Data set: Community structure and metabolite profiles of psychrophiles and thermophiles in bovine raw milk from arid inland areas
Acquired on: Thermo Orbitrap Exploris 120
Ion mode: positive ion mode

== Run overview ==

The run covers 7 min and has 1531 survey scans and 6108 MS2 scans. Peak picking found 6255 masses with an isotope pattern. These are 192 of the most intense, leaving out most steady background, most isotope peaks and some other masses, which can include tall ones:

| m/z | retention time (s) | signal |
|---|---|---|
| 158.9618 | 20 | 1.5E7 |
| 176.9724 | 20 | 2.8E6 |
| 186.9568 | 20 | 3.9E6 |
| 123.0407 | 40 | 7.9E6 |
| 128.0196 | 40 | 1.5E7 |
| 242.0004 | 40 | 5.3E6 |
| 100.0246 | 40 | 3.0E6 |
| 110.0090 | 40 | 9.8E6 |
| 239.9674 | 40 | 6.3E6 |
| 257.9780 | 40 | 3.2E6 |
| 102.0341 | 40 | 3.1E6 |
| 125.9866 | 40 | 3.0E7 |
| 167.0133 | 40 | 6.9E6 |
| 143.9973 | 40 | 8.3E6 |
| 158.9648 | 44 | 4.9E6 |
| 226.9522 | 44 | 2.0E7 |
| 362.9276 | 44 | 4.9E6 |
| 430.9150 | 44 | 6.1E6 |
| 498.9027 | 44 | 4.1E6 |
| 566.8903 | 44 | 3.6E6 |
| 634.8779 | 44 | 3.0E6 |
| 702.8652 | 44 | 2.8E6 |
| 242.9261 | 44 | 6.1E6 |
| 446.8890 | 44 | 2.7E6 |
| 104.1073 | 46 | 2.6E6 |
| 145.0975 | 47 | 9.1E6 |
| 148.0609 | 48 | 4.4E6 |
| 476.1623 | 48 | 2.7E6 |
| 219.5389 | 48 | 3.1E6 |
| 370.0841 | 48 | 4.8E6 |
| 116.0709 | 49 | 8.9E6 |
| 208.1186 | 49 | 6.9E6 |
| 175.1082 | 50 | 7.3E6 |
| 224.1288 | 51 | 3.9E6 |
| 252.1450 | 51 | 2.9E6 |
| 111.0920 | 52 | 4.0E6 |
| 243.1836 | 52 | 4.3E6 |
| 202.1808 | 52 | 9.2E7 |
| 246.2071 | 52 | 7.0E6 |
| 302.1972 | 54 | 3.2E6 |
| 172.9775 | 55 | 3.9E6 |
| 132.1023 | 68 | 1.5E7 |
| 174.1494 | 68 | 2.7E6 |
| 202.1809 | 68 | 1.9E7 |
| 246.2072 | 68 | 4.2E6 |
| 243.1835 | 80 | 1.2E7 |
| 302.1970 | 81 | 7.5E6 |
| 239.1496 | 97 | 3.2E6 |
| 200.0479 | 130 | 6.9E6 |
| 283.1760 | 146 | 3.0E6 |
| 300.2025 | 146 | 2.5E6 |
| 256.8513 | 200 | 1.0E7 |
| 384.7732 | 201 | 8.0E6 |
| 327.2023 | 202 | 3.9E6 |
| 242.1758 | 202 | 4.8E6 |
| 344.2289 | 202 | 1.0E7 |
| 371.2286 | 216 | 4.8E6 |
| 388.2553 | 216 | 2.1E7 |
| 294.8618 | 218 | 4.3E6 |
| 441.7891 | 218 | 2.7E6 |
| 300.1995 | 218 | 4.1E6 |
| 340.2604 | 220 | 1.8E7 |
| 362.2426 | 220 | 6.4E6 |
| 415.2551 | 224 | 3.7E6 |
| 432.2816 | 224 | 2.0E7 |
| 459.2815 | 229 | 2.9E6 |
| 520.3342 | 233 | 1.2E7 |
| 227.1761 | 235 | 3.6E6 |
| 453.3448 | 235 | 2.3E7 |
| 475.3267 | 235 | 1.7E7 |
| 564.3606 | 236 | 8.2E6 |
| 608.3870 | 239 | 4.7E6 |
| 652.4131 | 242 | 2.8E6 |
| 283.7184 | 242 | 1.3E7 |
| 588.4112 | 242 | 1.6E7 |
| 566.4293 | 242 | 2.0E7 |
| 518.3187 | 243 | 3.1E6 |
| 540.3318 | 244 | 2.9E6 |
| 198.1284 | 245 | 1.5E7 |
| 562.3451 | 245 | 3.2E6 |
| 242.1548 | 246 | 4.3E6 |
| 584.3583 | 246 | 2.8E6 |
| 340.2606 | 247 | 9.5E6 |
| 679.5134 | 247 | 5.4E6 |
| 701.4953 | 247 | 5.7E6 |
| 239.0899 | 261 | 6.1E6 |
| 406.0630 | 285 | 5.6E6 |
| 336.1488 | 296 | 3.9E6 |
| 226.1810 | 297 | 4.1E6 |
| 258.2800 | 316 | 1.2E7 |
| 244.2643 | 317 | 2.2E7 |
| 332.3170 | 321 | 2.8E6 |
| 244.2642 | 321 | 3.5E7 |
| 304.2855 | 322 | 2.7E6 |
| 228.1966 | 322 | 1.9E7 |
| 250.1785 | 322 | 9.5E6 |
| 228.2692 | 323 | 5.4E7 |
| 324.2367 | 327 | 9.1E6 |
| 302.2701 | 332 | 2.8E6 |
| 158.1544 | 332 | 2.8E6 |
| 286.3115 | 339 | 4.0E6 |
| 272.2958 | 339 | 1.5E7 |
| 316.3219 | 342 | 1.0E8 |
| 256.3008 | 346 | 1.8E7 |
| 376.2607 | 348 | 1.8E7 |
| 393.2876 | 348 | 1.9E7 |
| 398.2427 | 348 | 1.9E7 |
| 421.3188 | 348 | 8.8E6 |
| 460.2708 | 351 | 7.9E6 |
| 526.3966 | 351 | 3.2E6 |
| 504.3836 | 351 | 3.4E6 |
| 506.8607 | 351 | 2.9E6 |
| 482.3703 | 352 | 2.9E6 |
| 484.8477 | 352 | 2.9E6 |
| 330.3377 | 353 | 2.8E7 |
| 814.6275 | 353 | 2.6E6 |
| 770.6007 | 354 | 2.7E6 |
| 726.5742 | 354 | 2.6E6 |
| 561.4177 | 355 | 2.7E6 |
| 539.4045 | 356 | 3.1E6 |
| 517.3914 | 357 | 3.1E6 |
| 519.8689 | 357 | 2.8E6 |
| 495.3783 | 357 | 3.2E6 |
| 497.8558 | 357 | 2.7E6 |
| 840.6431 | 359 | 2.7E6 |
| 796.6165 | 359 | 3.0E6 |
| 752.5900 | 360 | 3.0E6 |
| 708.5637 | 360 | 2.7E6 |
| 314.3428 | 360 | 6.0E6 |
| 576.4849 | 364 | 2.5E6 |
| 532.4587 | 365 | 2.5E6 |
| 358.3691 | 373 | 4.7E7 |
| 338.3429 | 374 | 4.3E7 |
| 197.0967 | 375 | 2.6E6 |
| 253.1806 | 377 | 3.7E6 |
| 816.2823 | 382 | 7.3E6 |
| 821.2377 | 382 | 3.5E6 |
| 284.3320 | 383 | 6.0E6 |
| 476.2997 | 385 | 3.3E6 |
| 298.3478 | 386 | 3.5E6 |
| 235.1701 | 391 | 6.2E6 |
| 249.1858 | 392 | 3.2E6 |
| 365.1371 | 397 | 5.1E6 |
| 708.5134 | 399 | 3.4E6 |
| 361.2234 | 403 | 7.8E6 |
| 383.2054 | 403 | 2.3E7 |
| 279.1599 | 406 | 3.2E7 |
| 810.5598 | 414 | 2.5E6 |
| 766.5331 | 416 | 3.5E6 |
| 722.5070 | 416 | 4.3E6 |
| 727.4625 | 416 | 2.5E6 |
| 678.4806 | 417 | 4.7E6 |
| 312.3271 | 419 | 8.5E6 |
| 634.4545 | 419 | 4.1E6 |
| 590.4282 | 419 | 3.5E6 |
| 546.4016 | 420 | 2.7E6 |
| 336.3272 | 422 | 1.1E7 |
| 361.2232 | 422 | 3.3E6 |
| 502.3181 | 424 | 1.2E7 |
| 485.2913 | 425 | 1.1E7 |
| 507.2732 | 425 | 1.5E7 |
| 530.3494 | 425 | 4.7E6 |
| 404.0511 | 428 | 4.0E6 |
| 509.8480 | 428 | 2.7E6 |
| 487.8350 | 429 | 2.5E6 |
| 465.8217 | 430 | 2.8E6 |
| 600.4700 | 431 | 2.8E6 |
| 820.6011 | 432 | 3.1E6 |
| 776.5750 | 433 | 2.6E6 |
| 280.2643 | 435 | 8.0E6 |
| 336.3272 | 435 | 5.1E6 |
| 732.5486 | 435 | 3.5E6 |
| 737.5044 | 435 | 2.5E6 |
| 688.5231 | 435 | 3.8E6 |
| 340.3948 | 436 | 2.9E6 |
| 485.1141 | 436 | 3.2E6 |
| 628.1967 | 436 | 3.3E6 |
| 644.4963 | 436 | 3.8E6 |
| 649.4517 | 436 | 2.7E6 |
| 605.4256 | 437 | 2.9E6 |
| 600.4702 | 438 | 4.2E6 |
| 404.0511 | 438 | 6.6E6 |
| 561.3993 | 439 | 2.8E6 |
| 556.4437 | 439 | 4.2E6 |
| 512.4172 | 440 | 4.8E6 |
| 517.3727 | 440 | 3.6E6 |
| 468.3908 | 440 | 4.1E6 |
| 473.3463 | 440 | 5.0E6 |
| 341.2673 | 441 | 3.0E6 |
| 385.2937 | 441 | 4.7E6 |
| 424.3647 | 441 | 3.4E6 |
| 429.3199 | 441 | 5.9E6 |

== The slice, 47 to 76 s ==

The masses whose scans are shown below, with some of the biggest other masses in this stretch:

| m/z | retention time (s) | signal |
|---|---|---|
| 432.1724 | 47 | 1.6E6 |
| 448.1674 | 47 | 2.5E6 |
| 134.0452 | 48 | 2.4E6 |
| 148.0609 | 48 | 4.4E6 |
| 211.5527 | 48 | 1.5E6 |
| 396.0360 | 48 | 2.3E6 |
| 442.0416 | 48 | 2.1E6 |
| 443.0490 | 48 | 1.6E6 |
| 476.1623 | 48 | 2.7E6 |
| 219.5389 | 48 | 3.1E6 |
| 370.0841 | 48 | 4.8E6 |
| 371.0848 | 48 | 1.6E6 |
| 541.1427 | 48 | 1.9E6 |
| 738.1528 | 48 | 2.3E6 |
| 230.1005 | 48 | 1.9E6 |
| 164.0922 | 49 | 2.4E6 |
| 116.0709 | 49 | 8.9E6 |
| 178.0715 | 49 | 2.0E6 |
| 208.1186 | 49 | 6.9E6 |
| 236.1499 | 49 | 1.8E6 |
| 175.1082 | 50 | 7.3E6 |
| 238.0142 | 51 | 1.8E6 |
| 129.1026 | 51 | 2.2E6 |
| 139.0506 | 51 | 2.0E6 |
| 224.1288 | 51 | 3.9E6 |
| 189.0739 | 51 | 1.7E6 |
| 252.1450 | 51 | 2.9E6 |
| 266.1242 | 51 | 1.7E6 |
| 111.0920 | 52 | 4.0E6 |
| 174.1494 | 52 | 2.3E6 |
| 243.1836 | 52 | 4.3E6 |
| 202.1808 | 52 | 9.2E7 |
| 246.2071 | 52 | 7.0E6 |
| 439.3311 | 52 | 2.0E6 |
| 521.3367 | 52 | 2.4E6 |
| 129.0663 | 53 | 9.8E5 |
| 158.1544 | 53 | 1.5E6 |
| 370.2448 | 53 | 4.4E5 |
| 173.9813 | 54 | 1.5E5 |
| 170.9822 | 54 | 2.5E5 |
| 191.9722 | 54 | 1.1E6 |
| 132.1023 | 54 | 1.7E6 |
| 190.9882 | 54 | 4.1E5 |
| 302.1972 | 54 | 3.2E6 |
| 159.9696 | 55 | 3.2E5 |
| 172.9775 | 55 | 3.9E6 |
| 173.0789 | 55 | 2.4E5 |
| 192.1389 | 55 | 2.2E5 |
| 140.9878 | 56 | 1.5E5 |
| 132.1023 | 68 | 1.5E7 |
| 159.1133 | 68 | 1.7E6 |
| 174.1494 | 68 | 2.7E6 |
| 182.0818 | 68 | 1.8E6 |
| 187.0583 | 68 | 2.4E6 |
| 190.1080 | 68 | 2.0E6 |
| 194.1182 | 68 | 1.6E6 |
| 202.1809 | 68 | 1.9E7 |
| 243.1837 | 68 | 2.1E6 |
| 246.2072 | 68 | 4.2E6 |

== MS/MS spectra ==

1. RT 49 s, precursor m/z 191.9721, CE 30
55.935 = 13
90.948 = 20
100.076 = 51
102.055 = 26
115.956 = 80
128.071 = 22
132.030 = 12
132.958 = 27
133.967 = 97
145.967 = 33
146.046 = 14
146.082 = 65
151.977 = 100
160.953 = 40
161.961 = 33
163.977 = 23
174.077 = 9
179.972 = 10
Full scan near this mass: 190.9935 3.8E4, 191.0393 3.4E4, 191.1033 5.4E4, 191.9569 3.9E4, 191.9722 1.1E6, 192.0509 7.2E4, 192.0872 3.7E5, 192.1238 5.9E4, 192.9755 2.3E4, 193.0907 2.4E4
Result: Reads as inorganic or metal-containing ion. A better scan would help confirm this.

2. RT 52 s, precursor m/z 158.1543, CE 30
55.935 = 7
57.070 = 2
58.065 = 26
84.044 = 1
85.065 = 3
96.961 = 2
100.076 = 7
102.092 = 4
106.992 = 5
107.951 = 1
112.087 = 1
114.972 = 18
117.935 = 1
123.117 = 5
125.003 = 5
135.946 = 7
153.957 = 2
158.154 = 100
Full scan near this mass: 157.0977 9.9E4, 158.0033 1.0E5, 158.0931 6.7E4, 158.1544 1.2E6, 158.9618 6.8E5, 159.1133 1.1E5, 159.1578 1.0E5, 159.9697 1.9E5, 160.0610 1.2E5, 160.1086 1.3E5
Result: Ion C9H20NO+, likely [M+H]+ of C9H19NO; structure open.
Ranked candidates for C9H19NO [M+H]+: 37% 2,2,6,6-Tetramethyl-4-piperidinol, CC1(C)CC(O)CC(C)(C)N1 | 5% 6-ethyl-2,2-dimethylpiperidin-4-ol, CCC1CC(O)CC(C)(C)N1 | 58% not listed
Fragment ions: 57.070 C4H9+ | 58.065 C3H8N+ | 85.065 C5H9O+ loss of C4H11N | 100.076 C5H10NO+ loss of C4H10 | 102.092 C5H12NO+ loss of C4H8 | 123.117 C9H15+ loss of H2O + NH3 | 158.154 C9H20NO+ precursor

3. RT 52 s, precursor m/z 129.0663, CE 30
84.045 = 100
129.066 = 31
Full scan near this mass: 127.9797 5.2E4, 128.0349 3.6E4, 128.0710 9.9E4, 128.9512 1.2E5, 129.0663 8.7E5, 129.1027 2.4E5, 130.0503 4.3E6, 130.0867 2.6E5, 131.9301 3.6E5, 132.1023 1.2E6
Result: Ion formula C5H9N2O2+; adduct and structure open.
Fragment ions: 84.045 C4H6NO+ loss of CH3NO | 129.066 C5H9N2O2+ precursor

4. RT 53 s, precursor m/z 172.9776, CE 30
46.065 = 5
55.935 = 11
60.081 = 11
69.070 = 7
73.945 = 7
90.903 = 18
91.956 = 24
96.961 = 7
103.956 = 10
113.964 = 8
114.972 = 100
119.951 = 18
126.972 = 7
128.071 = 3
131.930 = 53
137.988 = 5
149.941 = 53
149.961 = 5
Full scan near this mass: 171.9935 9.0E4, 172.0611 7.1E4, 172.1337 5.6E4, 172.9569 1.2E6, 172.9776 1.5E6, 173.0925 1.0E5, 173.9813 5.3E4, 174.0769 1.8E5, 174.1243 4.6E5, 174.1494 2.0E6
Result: Reads as inorganic or metal-containing ion.

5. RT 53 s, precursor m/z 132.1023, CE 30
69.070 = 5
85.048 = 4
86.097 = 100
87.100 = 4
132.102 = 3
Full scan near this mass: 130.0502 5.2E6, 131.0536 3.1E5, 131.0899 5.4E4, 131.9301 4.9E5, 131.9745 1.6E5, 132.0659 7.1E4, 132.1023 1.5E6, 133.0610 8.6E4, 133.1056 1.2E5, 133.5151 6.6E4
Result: Ion formula C6H14NO2+; adduct and structure open. Class: Carboxylic acids and derivatives. Possibly formed in the source.
Fragment ions: 69.070 C5H9+ loss of CH5NO2 | 86.097 C5H12N+ loss of CH2O2 | 132.102 C6H14NO2+ precursor

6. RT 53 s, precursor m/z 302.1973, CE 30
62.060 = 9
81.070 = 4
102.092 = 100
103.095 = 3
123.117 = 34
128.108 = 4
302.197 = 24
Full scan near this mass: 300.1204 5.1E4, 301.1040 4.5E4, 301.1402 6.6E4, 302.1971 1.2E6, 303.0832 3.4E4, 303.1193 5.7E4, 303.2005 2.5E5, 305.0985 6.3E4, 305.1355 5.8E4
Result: Ion formula C15H28NO5+; adduct and structure open.
Fragment ions: 62.060 C2H8NO+ | 81.070 C6H9+ | 102.092 C5H12NO+ | 123.117 C9H15+ | 302.197 C15H28NO5+ precursor

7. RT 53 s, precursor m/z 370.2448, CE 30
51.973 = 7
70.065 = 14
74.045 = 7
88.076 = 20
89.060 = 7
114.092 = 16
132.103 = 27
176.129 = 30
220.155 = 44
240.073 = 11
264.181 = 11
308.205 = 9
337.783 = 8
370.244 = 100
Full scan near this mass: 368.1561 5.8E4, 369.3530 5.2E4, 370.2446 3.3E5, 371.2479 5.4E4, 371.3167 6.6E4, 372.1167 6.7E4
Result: Ion formula C16H36NO8+; adduct and structure open.
Fragment ions: 70.065 C4H8N+ | 88.076 C4H10NO+ | 89.060 C4H9O2+ | 114.092 C6H12NO+ | 132.103 C6H14NO2+ | 176.129 C8H18NO3+ | 220.155 C10H22NO4+ | 264.181 C12H26NO5+ | 370.244 C16H36NO8+ precursor

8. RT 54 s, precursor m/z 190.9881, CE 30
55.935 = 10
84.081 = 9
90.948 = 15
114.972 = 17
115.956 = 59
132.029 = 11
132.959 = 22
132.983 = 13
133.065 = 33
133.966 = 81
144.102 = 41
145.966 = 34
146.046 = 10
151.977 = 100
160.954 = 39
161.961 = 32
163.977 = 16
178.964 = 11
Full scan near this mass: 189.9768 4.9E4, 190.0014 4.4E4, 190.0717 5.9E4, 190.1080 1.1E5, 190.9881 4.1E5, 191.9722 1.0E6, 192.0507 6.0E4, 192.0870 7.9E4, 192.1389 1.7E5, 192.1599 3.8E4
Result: Reads as inorganic or metal-containing ion.

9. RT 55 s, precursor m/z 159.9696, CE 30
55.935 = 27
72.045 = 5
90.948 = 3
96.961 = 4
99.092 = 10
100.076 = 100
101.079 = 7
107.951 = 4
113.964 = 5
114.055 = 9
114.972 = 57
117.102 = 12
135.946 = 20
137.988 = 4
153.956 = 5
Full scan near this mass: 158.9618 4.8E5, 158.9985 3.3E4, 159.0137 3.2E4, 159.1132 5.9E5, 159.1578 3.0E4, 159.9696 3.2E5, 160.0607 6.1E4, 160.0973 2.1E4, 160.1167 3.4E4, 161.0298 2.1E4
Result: Reads as inorganic or metal-containing ion. A better scan would help confirm this.

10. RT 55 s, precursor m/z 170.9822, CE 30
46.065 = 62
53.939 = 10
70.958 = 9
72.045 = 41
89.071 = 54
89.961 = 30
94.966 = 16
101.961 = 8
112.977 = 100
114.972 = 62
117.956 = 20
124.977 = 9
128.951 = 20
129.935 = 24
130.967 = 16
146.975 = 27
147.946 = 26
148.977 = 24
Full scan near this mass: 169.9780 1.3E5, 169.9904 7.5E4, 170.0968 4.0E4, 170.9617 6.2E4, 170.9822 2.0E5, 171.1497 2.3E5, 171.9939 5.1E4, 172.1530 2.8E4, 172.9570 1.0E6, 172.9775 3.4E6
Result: Reads as inorganic or metal-containing ion. The spectrum may be mixed.

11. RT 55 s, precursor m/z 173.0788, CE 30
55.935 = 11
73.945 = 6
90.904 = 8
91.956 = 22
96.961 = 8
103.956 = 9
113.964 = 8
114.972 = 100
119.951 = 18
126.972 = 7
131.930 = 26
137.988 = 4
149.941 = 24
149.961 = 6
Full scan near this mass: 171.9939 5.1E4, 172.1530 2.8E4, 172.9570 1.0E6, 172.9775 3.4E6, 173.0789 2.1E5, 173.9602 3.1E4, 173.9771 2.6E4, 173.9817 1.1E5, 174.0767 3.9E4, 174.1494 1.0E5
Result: Reads as inorganic or metal-containing ion. The spectrum may be mixed.

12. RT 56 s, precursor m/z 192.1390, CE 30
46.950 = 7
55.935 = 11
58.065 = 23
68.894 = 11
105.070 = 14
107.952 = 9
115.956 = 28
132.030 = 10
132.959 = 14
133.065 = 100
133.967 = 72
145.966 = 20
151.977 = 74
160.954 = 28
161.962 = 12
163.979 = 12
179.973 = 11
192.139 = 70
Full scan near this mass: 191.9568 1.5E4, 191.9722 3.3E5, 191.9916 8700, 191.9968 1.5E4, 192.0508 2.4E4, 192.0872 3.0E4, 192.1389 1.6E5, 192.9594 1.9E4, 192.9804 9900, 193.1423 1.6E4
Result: Ion formula C12H18NO+; adduct and structure open. A better scan would help confirm this. Some main peaks are unassigned, so the spectrum may be mixed. The spectrum may be mixed.

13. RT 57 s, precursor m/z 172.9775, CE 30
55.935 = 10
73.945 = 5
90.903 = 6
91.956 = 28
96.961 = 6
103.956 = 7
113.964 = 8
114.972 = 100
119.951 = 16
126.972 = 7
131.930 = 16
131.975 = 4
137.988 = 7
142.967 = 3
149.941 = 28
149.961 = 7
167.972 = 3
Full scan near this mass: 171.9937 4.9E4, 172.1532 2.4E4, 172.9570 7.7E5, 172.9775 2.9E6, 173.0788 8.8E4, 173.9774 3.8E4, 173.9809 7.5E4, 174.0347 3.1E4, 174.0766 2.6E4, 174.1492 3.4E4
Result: Reads as inorganic or metal-containing ion.

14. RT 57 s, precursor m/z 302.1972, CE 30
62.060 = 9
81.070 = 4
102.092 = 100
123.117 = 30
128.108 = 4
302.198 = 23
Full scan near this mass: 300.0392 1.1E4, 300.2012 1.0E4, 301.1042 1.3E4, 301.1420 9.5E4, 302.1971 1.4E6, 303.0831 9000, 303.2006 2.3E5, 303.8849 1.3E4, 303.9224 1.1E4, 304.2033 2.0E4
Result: [M+H]+ of C15H27NO5; best candidate, uncertain: CC1(C)CC(OC(=O)CCC(=O)O)CC(C)(C)N1CCO.
Ranked candidates for C15H27NO5 [M+H]+: 65% CC1(C)CC(OC(=O)CCC(=O)O)CC(C)(C)N1CCO | 5% CC1(C)CC(O)CC(C)(C)N1CCOC(=O)CCC(=O)O | 4% CCON1C(C)(C)CC(OC(=O)CCC(=O)O)CC1(C)C | 3% CC(O)N1C(C)(C)CC(OC(=O)CCC(=O)O)CC1(C)C | 23% not listed
Fragment ions: 62.060 C2H8NO+ | 102.092 C5H12NO+ | 123.117 C9H15+ | 302.198 C15H28NO5+ precursor

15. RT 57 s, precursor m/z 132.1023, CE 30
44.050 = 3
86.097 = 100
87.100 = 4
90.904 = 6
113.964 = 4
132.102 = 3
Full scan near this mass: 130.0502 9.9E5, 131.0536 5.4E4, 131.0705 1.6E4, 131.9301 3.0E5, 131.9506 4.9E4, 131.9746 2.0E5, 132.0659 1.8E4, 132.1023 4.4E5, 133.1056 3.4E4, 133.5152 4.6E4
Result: Ion C6H14NO2+, likely [M+H]+ of C6H13NO2; structure open. Class: Carboxylic acids and derivatives.
Ranked candidates for C6H13NO2 [M+H]+: 5% 2-(propylamino)propanoic acid, CCCNC(C)C(=O)O | 5% Leucine, CC(C)CC(N)C(=O)O | 90% not listed
Fragment ions: 86.097 C5H12N+ loss of CH2O2 | 132.102 C6H14NO2+ precursor

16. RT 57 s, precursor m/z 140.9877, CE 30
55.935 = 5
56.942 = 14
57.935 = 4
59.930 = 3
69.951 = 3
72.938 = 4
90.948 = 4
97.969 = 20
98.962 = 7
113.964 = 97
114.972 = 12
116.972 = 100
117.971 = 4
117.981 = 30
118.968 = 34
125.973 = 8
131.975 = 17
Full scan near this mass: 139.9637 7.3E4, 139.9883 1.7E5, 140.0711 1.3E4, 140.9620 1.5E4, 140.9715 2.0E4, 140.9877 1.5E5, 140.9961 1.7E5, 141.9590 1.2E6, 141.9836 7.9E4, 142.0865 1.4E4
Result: Reads as inorganic or metal-containing ion. The spectrum may be mixed.

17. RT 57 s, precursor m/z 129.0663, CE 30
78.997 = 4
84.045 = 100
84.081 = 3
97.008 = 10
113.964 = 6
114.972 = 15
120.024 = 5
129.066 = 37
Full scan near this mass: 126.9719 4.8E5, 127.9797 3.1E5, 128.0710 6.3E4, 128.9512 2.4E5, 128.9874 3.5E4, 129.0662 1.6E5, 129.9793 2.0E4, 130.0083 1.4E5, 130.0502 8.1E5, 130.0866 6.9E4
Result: Ion formula C5H9N2O2+; adduct and structure open. A better scan would help confirm this. The spectrum may be mixed.
Fragment ions: 84.045 C4H6NO+ loss of CH3NO | 129.066 C5H9N2O2+ precursor

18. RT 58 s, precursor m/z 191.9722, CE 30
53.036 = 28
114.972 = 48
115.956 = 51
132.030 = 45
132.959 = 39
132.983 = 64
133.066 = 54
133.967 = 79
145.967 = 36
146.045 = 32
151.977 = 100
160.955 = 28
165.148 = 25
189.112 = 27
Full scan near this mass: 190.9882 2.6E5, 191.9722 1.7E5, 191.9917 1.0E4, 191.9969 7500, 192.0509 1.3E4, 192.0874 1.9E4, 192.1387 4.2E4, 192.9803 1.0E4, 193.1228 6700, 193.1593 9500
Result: Reads as inorganic or metal-containing ion.

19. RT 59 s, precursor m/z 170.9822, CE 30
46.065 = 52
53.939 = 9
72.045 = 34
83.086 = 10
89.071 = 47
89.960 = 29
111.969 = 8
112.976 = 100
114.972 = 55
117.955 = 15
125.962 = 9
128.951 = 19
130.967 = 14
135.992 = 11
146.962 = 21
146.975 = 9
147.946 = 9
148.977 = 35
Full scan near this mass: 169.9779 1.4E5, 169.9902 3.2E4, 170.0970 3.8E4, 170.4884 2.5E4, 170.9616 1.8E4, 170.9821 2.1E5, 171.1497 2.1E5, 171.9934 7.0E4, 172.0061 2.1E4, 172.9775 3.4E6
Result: Reads as inorganic or metal-containing ion. The spectrum may be mixed.

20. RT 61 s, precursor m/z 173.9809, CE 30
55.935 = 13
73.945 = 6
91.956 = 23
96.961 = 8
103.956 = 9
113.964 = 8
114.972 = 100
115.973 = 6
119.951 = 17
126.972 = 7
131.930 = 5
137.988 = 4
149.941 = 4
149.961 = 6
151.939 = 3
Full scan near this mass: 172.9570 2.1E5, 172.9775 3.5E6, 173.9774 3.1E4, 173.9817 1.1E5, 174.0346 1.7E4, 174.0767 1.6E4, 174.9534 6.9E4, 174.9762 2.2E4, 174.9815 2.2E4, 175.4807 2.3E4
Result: Reads as inorganic or metal-containing ion.

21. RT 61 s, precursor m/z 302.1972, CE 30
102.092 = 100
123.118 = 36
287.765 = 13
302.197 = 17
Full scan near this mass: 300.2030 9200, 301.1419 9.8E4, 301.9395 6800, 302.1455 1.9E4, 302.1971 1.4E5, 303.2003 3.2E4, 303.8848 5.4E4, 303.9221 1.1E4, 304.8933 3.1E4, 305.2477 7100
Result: Ion formula C15H28NO5+; adduct and structure open.
Ranked candidates for C15H27NO5 [M+H]+: 25% CC1(C)CC(OC(=O)CCC(=O)O)CC(C)(C)N1CCO | 5% CCON1C(C)(C)CC(OC(=O)CCC(=O)O)CC1(C)C | 70% not listed
Fragment ions: 102.092 C5H12NO+ | 123.118 C9H15+ | 302.197 C15H28NO5+ precursor

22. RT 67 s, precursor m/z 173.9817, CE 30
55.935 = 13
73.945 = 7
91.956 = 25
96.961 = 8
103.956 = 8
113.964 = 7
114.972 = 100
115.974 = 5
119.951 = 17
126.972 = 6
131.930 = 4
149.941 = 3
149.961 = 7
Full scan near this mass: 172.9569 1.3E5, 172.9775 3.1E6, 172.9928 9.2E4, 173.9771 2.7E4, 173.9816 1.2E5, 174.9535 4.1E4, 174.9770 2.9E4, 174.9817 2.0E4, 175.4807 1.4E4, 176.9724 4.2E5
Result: Reads as inorganic or metal-containing ion.

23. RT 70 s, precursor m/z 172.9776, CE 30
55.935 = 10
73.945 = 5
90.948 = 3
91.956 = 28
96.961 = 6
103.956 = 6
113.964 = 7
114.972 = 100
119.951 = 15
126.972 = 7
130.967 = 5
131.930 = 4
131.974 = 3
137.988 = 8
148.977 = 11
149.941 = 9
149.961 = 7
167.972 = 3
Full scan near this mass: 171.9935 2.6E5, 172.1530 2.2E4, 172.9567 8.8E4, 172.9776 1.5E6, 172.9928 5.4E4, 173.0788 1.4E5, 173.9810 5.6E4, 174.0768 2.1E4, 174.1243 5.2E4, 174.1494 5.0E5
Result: Reads as inorganic or metal-containing ion.

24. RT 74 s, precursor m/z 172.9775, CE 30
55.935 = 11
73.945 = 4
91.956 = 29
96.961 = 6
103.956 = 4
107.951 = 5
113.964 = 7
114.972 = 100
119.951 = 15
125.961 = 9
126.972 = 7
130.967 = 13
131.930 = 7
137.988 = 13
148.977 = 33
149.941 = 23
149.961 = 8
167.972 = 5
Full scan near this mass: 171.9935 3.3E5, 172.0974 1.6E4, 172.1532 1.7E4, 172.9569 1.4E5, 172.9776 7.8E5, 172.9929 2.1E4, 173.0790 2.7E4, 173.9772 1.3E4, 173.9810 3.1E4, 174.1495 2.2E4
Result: Reads as inorganic or metal-containing ion.

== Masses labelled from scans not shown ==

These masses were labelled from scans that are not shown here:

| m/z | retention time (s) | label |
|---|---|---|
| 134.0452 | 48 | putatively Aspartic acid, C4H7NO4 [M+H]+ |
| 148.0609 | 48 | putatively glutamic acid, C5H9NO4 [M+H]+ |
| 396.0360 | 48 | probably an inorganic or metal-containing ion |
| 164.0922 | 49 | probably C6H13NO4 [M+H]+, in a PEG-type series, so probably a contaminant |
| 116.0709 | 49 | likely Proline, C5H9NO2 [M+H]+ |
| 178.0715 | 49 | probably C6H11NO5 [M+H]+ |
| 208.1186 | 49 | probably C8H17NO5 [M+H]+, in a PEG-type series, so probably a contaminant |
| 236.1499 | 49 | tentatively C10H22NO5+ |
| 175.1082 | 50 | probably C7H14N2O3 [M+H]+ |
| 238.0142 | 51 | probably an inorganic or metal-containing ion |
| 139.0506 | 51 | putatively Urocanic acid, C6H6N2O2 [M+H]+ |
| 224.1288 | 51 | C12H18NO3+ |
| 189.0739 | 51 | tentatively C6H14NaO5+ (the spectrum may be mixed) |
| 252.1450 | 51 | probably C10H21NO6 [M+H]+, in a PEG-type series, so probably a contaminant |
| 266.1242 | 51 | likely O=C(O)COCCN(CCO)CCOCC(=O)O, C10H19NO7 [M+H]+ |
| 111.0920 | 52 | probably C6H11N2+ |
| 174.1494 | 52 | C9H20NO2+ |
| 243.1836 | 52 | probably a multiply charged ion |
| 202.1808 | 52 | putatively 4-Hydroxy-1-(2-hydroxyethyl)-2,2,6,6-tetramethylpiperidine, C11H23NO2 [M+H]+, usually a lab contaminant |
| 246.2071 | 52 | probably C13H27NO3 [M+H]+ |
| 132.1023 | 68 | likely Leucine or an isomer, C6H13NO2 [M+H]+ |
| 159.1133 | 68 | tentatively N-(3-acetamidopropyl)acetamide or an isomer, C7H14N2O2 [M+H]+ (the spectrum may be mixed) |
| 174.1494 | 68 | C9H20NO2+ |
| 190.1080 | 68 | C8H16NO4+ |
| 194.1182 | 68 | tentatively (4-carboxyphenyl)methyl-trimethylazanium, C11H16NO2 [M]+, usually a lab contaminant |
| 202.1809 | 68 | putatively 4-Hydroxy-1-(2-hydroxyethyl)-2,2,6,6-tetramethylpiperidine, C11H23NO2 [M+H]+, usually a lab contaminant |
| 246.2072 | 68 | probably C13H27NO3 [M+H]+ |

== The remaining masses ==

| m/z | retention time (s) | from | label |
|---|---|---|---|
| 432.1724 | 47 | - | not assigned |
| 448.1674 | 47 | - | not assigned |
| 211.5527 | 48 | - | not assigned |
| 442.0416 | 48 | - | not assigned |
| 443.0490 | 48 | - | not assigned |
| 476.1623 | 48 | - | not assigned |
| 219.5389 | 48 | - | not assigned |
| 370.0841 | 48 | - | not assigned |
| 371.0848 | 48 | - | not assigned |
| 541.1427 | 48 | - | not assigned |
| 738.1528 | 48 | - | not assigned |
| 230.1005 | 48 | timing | probably [M+Na]+ of the molecule that gives 208.1186 (C8H17NO5), in a PEG-type series, so probably a contaminant |
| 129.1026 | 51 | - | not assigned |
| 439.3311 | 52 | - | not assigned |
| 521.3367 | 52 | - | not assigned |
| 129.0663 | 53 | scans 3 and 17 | C5H9N2O2+ |
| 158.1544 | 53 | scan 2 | probably C9H19NO [M+H]+ |
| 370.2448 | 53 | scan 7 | C16H36NO8+, in a PEG-type series, so probably a contaminant |
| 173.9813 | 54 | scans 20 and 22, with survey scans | probably an isotope peak of 172.9775 |
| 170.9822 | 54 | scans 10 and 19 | probably an inorganic or metal-containing ion |
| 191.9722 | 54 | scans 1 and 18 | probably an inorganic or metal-containing ion |
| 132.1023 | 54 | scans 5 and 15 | probably C6H13NO2 [M+H]+ |
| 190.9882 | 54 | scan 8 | probably an inorganic or metal-containing ion |
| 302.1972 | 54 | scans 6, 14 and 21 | tentatively CC1(C)CC(OC(=O)CCC(=O)O)CC(C)(C)N1CCO, C15H27NO5 [M+H]+, usually a lab contaminant |
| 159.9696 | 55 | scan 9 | probably an inorganic or metal-containing ion |
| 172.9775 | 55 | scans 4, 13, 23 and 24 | probably an inorganic or metal-containing ion |
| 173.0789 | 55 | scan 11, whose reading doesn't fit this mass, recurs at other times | not assigned (perhaps background, or a peak's tail) |
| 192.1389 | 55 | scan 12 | probably C12H18NO+ (the spectrum may be mixed) |
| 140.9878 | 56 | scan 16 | probably an inorganic or metal-containing ion |
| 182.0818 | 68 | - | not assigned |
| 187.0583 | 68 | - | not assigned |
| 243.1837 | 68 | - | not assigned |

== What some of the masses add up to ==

- At 49 s, 2 masses probably come from one molecule, C8H17NO5, in a PEG-type series, so probably a contaminant: 208.1186 [M+H]+ and 230.1005 [M+Na]+.